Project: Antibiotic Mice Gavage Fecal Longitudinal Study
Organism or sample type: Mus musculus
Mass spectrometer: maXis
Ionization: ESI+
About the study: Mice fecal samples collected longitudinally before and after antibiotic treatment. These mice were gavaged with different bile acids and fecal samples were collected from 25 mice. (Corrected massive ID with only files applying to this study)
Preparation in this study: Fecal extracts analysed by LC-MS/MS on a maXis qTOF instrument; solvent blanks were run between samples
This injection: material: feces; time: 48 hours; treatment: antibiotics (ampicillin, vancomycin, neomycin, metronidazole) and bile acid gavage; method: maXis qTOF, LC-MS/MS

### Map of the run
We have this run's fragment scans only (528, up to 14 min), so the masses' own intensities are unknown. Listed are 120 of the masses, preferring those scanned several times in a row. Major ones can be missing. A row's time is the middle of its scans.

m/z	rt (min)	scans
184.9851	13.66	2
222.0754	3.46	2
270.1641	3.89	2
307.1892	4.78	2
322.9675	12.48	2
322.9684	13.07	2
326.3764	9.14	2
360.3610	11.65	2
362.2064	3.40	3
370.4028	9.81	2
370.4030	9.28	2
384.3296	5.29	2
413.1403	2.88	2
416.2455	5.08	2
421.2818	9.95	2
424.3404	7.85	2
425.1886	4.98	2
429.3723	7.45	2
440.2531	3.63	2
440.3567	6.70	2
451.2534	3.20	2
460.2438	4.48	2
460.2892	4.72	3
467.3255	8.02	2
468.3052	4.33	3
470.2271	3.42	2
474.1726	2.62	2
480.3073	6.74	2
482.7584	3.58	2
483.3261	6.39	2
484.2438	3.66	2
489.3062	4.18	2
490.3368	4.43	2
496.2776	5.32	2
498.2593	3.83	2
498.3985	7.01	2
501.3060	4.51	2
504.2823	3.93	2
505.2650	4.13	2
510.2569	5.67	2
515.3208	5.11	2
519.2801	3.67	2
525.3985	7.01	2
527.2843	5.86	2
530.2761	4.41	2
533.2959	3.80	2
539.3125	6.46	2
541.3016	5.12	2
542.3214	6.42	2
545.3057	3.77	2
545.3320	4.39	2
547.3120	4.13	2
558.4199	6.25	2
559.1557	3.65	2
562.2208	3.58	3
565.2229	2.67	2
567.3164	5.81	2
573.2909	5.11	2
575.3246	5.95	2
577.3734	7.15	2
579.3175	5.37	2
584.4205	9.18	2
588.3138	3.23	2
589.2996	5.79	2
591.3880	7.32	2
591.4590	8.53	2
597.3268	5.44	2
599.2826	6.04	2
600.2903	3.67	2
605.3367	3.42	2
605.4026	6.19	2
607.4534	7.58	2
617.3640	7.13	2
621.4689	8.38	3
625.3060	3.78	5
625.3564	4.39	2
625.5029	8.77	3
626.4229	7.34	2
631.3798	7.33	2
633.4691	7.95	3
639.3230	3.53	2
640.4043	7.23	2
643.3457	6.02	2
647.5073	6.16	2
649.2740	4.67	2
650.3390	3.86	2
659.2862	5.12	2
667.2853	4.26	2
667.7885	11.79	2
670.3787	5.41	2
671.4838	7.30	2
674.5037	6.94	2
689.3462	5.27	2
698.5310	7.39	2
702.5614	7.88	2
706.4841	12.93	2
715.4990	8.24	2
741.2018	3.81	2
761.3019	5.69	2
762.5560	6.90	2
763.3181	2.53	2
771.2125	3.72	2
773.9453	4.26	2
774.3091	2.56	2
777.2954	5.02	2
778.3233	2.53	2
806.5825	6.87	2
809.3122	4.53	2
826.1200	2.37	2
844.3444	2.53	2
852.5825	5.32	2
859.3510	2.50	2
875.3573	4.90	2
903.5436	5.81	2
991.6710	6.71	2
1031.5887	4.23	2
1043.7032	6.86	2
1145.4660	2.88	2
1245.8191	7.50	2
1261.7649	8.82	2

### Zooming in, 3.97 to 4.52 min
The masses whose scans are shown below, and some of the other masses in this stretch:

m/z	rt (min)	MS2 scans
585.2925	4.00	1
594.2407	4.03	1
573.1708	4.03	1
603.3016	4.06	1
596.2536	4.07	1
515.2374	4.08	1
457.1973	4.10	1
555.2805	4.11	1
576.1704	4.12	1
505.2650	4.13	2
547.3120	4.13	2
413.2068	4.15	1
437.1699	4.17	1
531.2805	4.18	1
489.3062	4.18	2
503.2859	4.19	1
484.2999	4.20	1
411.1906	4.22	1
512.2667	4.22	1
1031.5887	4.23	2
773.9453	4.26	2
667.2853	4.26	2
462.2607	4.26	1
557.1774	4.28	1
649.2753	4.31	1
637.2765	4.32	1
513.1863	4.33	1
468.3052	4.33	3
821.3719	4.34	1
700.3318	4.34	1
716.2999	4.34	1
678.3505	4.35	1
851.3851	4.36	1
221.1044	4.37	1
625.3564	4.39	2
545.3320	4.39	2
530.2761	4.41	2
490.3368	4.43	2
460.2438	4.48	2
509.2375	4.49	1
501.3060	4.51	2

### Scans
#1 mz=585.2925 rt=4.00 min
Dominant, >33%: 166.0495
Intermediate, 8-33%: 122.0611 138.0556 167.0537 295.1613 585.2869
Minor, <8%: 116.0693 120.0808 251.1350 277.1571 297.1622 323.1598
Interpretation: By mass alone: 138.0556 C7H8NO2+, 120.0808 C8H10N+.

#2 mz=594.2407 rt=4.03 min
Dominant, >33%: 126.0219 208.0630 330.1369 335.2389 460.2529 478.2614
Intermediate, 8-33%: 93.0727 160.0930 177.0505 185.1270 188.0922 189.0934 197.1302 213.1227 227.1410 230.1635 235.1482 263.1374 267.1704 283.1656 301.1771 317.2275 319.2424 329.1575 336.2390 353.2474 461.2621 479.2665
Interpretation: C26H44NO10S2+; most likely C26H43NO10S2 as [M+H]+. No structure assigned. Class: Steroids and steroid derivatives.
Peak assignments: 479.2665 = C23H43O8S+; 478.2614 = C22H40NO10+; 353.2474 = C24H33O2+; 335.2389 = C21H35OS+; 329.1575 = C16H25O7+; 319.2424 = C24H31+; 235.1482 = C18H19+; 208.0630 = C7H14NO4S+; 189.0934 = C9H17O2S+; 188.0922 = C8H14NO4+; 126.0219 = C2H8NO3S+

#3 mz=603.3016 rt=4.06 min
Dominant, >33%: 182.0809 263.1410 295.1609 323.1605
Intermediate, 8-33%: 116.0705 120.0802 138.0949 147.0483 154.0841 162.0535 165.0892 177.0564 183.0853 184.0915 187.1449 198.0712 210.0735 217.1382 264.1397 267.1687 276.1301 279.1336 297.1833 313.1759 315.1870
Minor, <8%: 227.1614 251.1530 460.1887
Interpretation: C30H43N4O9+; most likely C30H42N4O9 as [M+H]+. No structure assigned. Class: Carboxylic acids and derivatives. This scan alone may not settle the call.
Peak assignments: 323.1605 = C16H23N2O5+; 313.1759 = C15H25N2O5+; 297.1833 = C20H25O2+; 295.1609 = C10H23N4O6+; 279.1336 = C14H19N2O4+; 267.1687 = C14H23N2O3+; 251.1530 = C17H19N2+; 198.0712 = C4H12N3O6+; 187.1449 = C9H19N2O2+; 184.0915 = C4H14N3O5+; 182.0809 = C9H12NO3+; 177.0564 = C13H7N+•; 165.0892 = C8H11N3O+•; 162.0535 = C7H6N4O+•; 120.0802 = C8H10N+; 116.0705 = C5H10NO2+

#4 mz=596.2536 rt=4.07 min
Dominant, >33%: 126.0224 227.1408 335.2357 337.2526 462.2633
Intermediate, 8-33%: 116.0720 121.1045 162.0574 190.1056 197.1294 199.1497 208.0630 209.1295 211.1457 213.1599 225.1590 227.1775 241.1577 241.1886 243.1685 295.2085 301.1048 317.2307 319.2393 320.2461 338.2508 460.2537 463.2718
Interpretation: Tentatively 3-Sulfocholyltaurine, CC(CCC(=O)NCCS(=O)(=O)O)C1CCC2C3C(O)CC4CC(OS(=O)(=O)O)CCC4(C)C3CC(O)C12C or a related isomer (C26H45NO10S2, [M+H]+). Class: Steroids and steroid derivatives.
Peak assignments: 463.2718 = C23H43O7S+; 338.2508 = C20H36NOS+; 337.2526 = C24H33O+; 335.2357 = C24H31O+; 295.2085 = C18H31OS+; 241.1577 = C17H21O+; 208.0630 = C7H14NO4S+; 162.0574 = C6H12NO2S+; 126.0224 = C2H8NO3S+
Candidates for C26H45NO10S2 [M+H]+, with the chance of each: 3-Sulfocholyltaurine, CC(CCC(=O)NCCS(=O)(=O)O)C1CCC2C3C(O)CC4CC(OS(=O)(=O)O)CCC4(C)C3CC(O)C12C (40%); CC(CCC(=O)NCCS(=O)(=O)O)C1CCC2C3C(OS(=O)(=O)O)CC4CC(O)CCC4(C)C3CC(O)C12C (13%); CC(CCC(=O)NCCS(=O)(=O)O)C1CCC2C3C(OS(=O)(=O)O)C(O)C4CC(O)CCC4(C)C3CCC12C (6%); other (41%)

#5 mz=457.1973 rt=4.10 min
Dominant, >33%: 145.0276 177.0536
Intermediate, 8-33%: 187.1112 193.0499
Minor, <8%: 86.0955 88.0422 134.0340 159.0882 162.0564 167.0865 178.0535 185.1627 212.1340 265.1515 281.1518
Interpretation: C24H29N2O7+; most likely C24H28N2O7 as [M+H]+. No structure assigned.
Peak assignments: 281.1518 = C19H21O2+; 193.0499 = C10H9O4+; 187.1112 = C13H15O+; 177.0536 = C10H9O3+; 145.0276 = C9H5O2+; 86.0955 = C5H12N+

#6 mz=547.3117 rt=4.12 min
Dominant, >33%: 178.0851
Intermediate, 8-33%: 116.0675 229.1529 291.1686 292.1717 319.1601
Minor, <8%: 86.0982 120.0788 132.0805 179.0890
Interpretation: C28H43N4O7+; most likely C28H42N4O7 as [M+H]+. No structure assigned.
Peak assignments: 319.1601 = C12H23N4O6+; 291.1686 = C16H23N2O3+; 229.1529 = C11H21N2O3+; 178.0851 = C10H12NO2+; 132.0805 = C9H10N+

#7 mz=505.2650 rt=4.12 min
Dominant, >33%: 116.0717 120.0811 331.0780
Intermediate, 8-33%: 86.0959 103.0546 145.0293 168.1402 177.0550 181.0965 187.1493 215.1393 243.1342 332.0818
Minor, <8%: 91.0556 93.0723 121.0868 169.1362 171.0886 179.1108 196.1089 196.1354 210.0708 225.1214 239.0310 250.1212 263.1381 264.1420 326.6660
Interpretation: Tentative composition C25H37N4O7+.
Peak assignments: 331.0780 = C15H13N3O6+•; 263.1381 = C14H19N2O3+; 250.1212 = C17H16NO+; 243.1342 = C11H19N2O4+; 239.0310 = C9H7N2O6+; 215.1393 = C10H19N2O3+; 210.0708 = C5H12N3O6+; 181.0965 = C9H13N2O2+; 177.0550 = C10H9O3+; 120.0811 = C8H10N+; 103.0546 = C8H7+; 86.0959 = C5H12N+

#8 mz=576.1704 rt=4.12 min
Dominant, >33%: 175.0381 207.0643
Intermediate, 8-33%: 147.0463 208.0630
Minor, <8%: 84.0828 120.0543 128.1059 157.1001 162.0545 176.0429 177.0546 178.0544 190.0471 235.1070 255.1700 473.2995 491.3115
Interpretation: Tentative composition C27H30NO13+.
Peak assignments: 207.0643 = C11H11O4+; 177.0546 = C10H9O3+; 175.0381 = C10H7O3+; 162.0545 = C9H8NO2+; 157.1001 = C12H13+; 128.1059 = C7H14NO+

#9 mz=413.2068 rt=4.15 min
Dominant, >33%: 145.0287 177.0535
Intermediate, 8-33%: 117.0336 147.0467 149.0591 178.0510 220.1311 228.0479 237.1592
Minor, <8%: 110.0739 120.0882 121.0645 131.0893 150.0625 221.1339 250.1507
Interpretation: C23H29N2O5+; most likely C23H28N2O5 as [M+H]+. No structure assigned.
Peak assignments: 237.1592 = C13H21N2O2+; 177.0535 = C10H9O3+; 149.0591 = C9H9O2+; 145.0287 = C9H5O2+; 121.0645 = C8H9O+; 117.0336 = C8H5O+

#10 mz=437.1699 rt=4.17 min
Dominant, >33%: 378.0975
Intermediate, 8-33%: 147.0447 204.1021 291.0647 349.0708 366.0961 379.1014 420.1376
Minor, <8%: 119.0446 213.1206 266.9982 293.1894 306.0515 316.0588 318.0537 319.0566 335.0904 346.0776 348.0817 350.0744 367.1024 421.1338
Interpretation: Tentative composition C24H25N2O6+. This spectrum alone may not be enough to confirm it.
Peak assignments: 378.0975 = C21H16NO6+ loss of C3H9N; 366.0961 = C20H16NO6+ loss of C4H9N; 349.0708 = C20H13O6+ loss of C4H12N2; 335.0904 = C20H15O5+; 293.1894 = C21H25O+; 291.0647 = C18H11O4+; 204.1021 = C12H14NO2+; 147.0447 = C9H7O2+; 119.0446 = C3H7N2O3+

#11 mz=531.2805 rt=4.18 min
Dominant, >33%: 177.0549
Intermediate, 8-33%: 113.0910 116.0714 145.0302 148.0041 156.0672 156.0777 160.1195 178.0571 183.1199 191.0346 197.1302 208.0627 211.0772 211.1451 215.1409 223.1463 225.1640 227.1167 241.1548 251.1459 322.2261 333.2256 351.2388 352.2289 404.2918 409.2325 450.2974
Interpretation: Tentative composition C27H39N4O7+.
Peak assignments: 409.2325 = C21H33N2O6+; 352.2289 = C23H30NO2+; 333.2256 = C17H33O6+; 322.2261 = C21H28N3+; 241.1548 = C12H21N2O3+; 227.1167 = C14H15N2O+; 225.1640 = C17H21+; 215.1409 = C13H17N3+•; 211.1451 = C11H19N2O2+; 208.0627 = C13H8N2O+•; 177.0549 = C10H9O3+; 156.0672 = C10H8N2+•; 116.0714 = C5H10NO2+

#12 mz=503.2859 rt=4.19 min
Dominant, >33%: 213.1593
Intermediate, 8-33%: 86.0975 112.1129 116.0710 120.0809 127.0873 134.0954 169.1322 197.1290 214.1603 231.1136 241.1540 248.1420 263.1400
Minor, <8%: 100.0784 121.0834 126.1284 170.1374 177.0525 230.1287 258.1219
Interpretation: The ion is C26H39N4O6+.
Peak assignments: 263.1400 = C14H19N2O3+; 258.1219 = C14H16N3O2+; 248.1420 = C18H18N+; 241.1540 = C12H21N2O3+; 231.1136 = C13H15N2O2+; 230.1287 = C13H16N3O+; 213.1593 = C11H21N2O2+; 197.1290 = C10H17N2O2+; 169.1322 = C9H17N2O+; 134.0954 = C9H12N+; 127.0873 = C6H11N2O+; 126.1284 = C8H16N+; 120.0809 = C8H10N+; 116.0710 = C5H10NO2+; 112.1129 = C7H14N+

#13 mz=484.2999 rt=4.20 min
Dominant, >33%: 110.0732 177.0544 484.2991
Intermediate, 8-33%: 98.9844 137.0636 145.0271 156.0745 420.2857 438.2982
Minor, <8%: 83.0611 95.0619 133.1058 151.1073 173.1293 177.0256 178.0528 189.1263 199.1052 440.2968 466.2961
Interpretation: Mass differences fit CH2O2 + H2O to 420.2857. By mass alone: 83.0611 C4H7N2+.

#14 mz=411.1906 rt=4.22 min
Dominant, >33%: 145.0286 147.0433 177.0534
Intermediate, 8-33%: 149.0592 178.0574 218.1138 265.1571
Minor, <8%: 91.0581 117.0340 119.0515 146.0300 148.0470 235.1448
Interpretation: [M+H]+ of C23H26N2O5, probably COc1cc(C=CC(=O)NCCCCNC(=O)C=Cc2ccc(O)cc2)ccc1O. Class: Cinnamic acids and derivatives.
Peak assignments: 265.1571 = C19H21O+; 235.1448 = C13H19N2O2+; 177.0534 = C10H9O3+ feruloyl acylium; 149.0592 = C9H9O2+; 147.0433 = C9H7O2+ coumaroyl acylium; 145.0286 = C9H5O2+; 117.0340 = C8H5O+
Candidates for C23H26N2O5 [M+H]+, with the chance of each: COc1cc(C=CC(=O)NCCCCNC(=O)C=Cc2ccc(O)cc2)ccc1O (71%); Coumaroyl feruloylputrescine, COc1cc(C=CC(=O)N(CCCCN)C(=O)C=Cc2ccc(O)cc2)ccc1O (4%); other (25%)

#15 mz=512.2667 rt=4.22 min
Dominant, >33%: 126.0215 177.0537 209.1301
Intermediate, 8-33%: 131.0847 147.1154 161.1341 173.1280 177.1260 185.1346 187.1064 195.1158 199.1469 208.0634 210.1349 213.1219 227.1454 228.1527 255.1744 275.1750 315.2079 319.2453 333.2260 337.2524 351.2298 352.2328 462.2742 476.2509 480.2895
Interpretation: C26H42NO7S+; most likely C26H41NO7S as [M+H]+. No structure assigned. This scan alone may not settle the call.
Peak assignments: 351.2298 = C24H31O2+; 337.2524 = C24H33O+; 319.2453 = C21H35S+; 255.1744 = C18H23O+; 227.1454 = C13H23OS+; 208.0634 = C7H14NO4S+; 199.1469 = C15H19+; 195.1158 = C15H15+; 185.1346 = C11H21S+; 177.1260 = C12H17O+; 177.0537 = C10H9O3+; 131.0847 = C10H11+; 126.0215 = C2H8NO3S+

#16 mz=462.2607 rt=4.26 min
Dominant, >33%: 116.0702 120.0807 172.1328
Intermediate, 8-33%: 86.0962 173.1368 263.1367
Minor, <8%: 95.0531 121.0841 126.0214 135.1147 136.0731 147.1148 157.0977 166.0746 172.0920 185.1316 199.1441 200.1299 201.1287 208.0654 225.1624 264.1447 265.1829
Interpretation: Tentative composition C24H36N3O6+.
Peak assignments: 264.1447 = C11H22NO6+; 225.1624 = C17H21+; 199.1441 = C10H19N2O2+; 185.1316 = C14H17+; 172.1328 = C9H18NO2+; 157.0977 = C7H13N2O2+; 120.0807 = C8H10N+; 116.0702 = C5H10NO2+; 86.0962 = C5H12N+

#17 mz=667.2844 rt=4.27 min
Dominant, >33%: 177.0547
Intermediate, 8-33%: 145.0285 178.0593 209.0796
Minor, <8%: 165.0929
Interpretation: Tentative composition C35H43N2O11+.
Peak assignments: 209.0796 = C11H13O4+; 177.0547 = C10H9O3+; 145.0285 = C9H5O2+

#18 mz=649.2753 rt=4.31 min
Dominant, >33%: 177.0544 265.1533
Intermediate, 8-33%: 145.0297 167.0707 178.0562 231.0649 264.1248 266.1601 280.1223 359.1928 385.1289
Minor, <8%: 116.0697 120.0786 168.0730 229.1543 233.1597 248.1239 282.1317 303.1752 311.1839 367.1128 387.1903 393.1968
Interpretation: C35H41N2O10+; most likely C35H40N2O10 as [M+H]+. No structure assigned. This scan alone may not settle the call.
Peak assignments: 393.1968 = C27H25N2O+; 387.1903 = C21H27N2O5+; 385.1289 = C21H21O7+; 367.1128 = C16H19N2O8+; 311.1839 = C17H27O5+; 303.1752 = C22H23O+; 282.1317 = C14H20NO5+; 266.1601 = C11H24NO6+; 265.1533 = C14H21N2O3+; 231.0649 = C13H11O4+; 229.1543 = C11H21N2O3+; 177.0544 = C10H9O3+; 167.0707 = C9H11O3+; 116.0697 = C5H10NO2+

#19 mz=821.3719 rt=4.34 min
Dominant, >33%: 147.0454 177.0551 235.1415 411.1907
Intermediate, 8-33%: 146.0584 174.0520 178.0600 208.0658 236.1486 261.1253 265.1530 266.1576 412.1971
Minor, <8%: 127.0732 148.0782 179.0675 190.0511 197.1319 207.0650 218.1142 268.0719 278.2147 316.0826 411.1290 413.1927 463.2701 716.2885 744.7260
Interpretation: Tentative composition C46H53N4O10+.
Peak assignments: 716.2885 = C43H42NO9+; 412.1971 = C20H30NO8+; 411.1907 = C23H27N2O5+; 316.0826 = C16H14NO6+; 268.0719 = C14H10N3O3+; 265.1530 = C14H21N2O3+; 236.1486 = C10H22NO5+; 218.1142 = C8H16N3O4+; 197.1319 = C15H17+; 177.0551 = C10H9O3+; 146.0584 = C7H6N4+•

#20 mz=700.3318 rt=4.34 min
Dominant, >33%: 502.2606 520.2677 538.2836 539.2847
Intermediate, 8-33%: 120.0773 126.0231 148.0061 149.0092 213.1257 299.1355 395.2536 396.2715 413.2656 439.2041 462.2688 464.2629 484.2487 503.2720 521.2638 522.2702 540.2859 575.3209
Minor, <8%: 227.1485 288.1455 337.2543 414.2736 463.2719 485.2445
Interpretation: Tentatively CC(CCC(=O)NCCS(=O)(=O)O)C1CCC2C3C(O)CC4CC(OC5OC(CO)C(O)C(O)C5O)CCC4(C)C3CC(O)C12C or a related isomer (C32H55NO12S, [M+Na]+). This scan alone may not settle the call.
Peak assignments: 521.2638 = C21H45O12S+; 413.2656 = C24H38NaO4+; 395.2536 = C24H36NaO3+; 299.1355 = C14H21NO6+•; 288.1455 = C13H22NO6+; 148.0061 = C4H6NO3S+; 120.0773 = C6H11NNa+

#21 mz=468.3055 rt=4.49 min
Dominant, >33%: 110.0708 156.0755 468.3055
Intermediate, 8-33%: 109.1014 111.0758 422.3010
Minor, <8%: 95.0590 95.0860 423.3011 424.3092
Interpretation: C24H42N3O6+; most likely C24H41N3O6 as [M+H]+. No structure assigned. Class: Carboxylic acids and derivatives.
Peak assignments: 468.3055 = precursor; 422.3010 = C23H40N3O4+ loss of CH2O2; 156.0755 = C6H10N3O2+; 110.0708 = C5H8N3+; 109.1014 = C8H13+; 95.0860 = C7H11+

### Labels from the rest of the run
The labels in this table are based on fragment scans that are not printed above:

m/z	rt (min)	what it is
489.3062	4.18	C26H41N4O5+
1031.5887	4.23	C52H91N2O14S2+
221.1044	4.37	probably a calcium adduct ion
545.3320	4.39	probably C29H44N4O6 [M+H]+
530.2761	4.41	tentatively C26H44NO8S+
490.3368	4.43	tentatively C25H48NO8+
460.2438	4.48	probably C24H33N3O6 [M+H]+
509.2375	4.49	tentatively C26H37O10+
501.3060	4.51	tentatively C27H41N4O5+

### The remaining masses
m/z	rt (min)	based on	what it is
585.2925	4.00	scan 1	unknown
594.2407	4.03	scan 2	probably C26H43NO10S2 [M+H]+
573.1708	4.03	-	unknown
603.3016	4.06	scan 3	probably C30H42N4O9 [M+H]+
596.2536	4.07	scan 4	tentatively 3-Sulfocholyltaurine or an isomer, C26H45NO10S2 [M+H]+
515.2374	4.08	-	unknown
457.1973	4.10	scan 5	probably C24H28N2O7 [M+H]+
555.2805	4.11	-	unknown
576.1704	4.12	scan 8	tentatively C27H30NO13+
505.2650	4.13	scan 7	tentatively C25H37N4O7+
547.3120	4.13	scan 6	probably C28H42N4O7 [M+H]+
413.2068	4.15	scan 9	probably C23H28N2O5 [M+H]+
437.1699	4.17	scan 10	tentatively C24H25N2O6+
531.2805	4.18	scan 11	tentatively C27H39N4O7+
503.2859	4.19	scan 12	C26H39N4O6+
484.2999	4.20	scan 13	unknown
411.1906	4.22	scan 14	likely COc1cc(C=CC(=O)NCCCCNC(=O)C=Cc2ccc(O)cc2)ccc1O, C23H26N2O5 [M+H]+
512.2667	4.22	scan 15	probably C26H41NO7S [M+H]+
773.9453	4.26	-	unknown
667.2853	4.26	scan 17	tentatively C35H43N2O11+
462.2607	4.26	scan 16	tentatively C24H36N3O6+
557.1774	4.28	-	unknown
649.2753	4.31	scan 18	probably C35H40N2O10 [M+H]+
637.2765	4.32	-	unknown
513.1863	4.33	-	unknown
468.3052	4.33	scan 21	probably C24H41N3O6 [M+H]+
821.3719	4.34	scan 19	tentatively C46H53N4O10+
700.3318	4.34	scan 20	tentatively CC(CCC(=O)NCCS(=O)(=O)O)C1CCC2C3C(O)CC4CC(OC5OC(CO)C(O)C(O)C5O)CCC4(C)C3CC(O)C12C or an isomer, C32H55NO12S [M+Na]+
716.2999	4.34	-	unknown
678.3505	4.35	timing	probably [M+H]+ of the molecule that gives 700.3318 (C32H55NO12S)
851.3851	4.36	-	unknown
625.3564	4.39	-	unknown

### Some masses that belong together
- At 4.34 min, 2 masses probably come from one molecule, tentatively CC(CCC(=O)NCCS(=O)(=O)O)C1CCC2C3C(O)CC4CC(OC5OC(CO)C(O)C(O)C5O)CCC4(C)C3CC(O)C12C or an isomer (C32H55NO12S): 700.3318 [M+Na]+ and 678.3505 [M+H]+.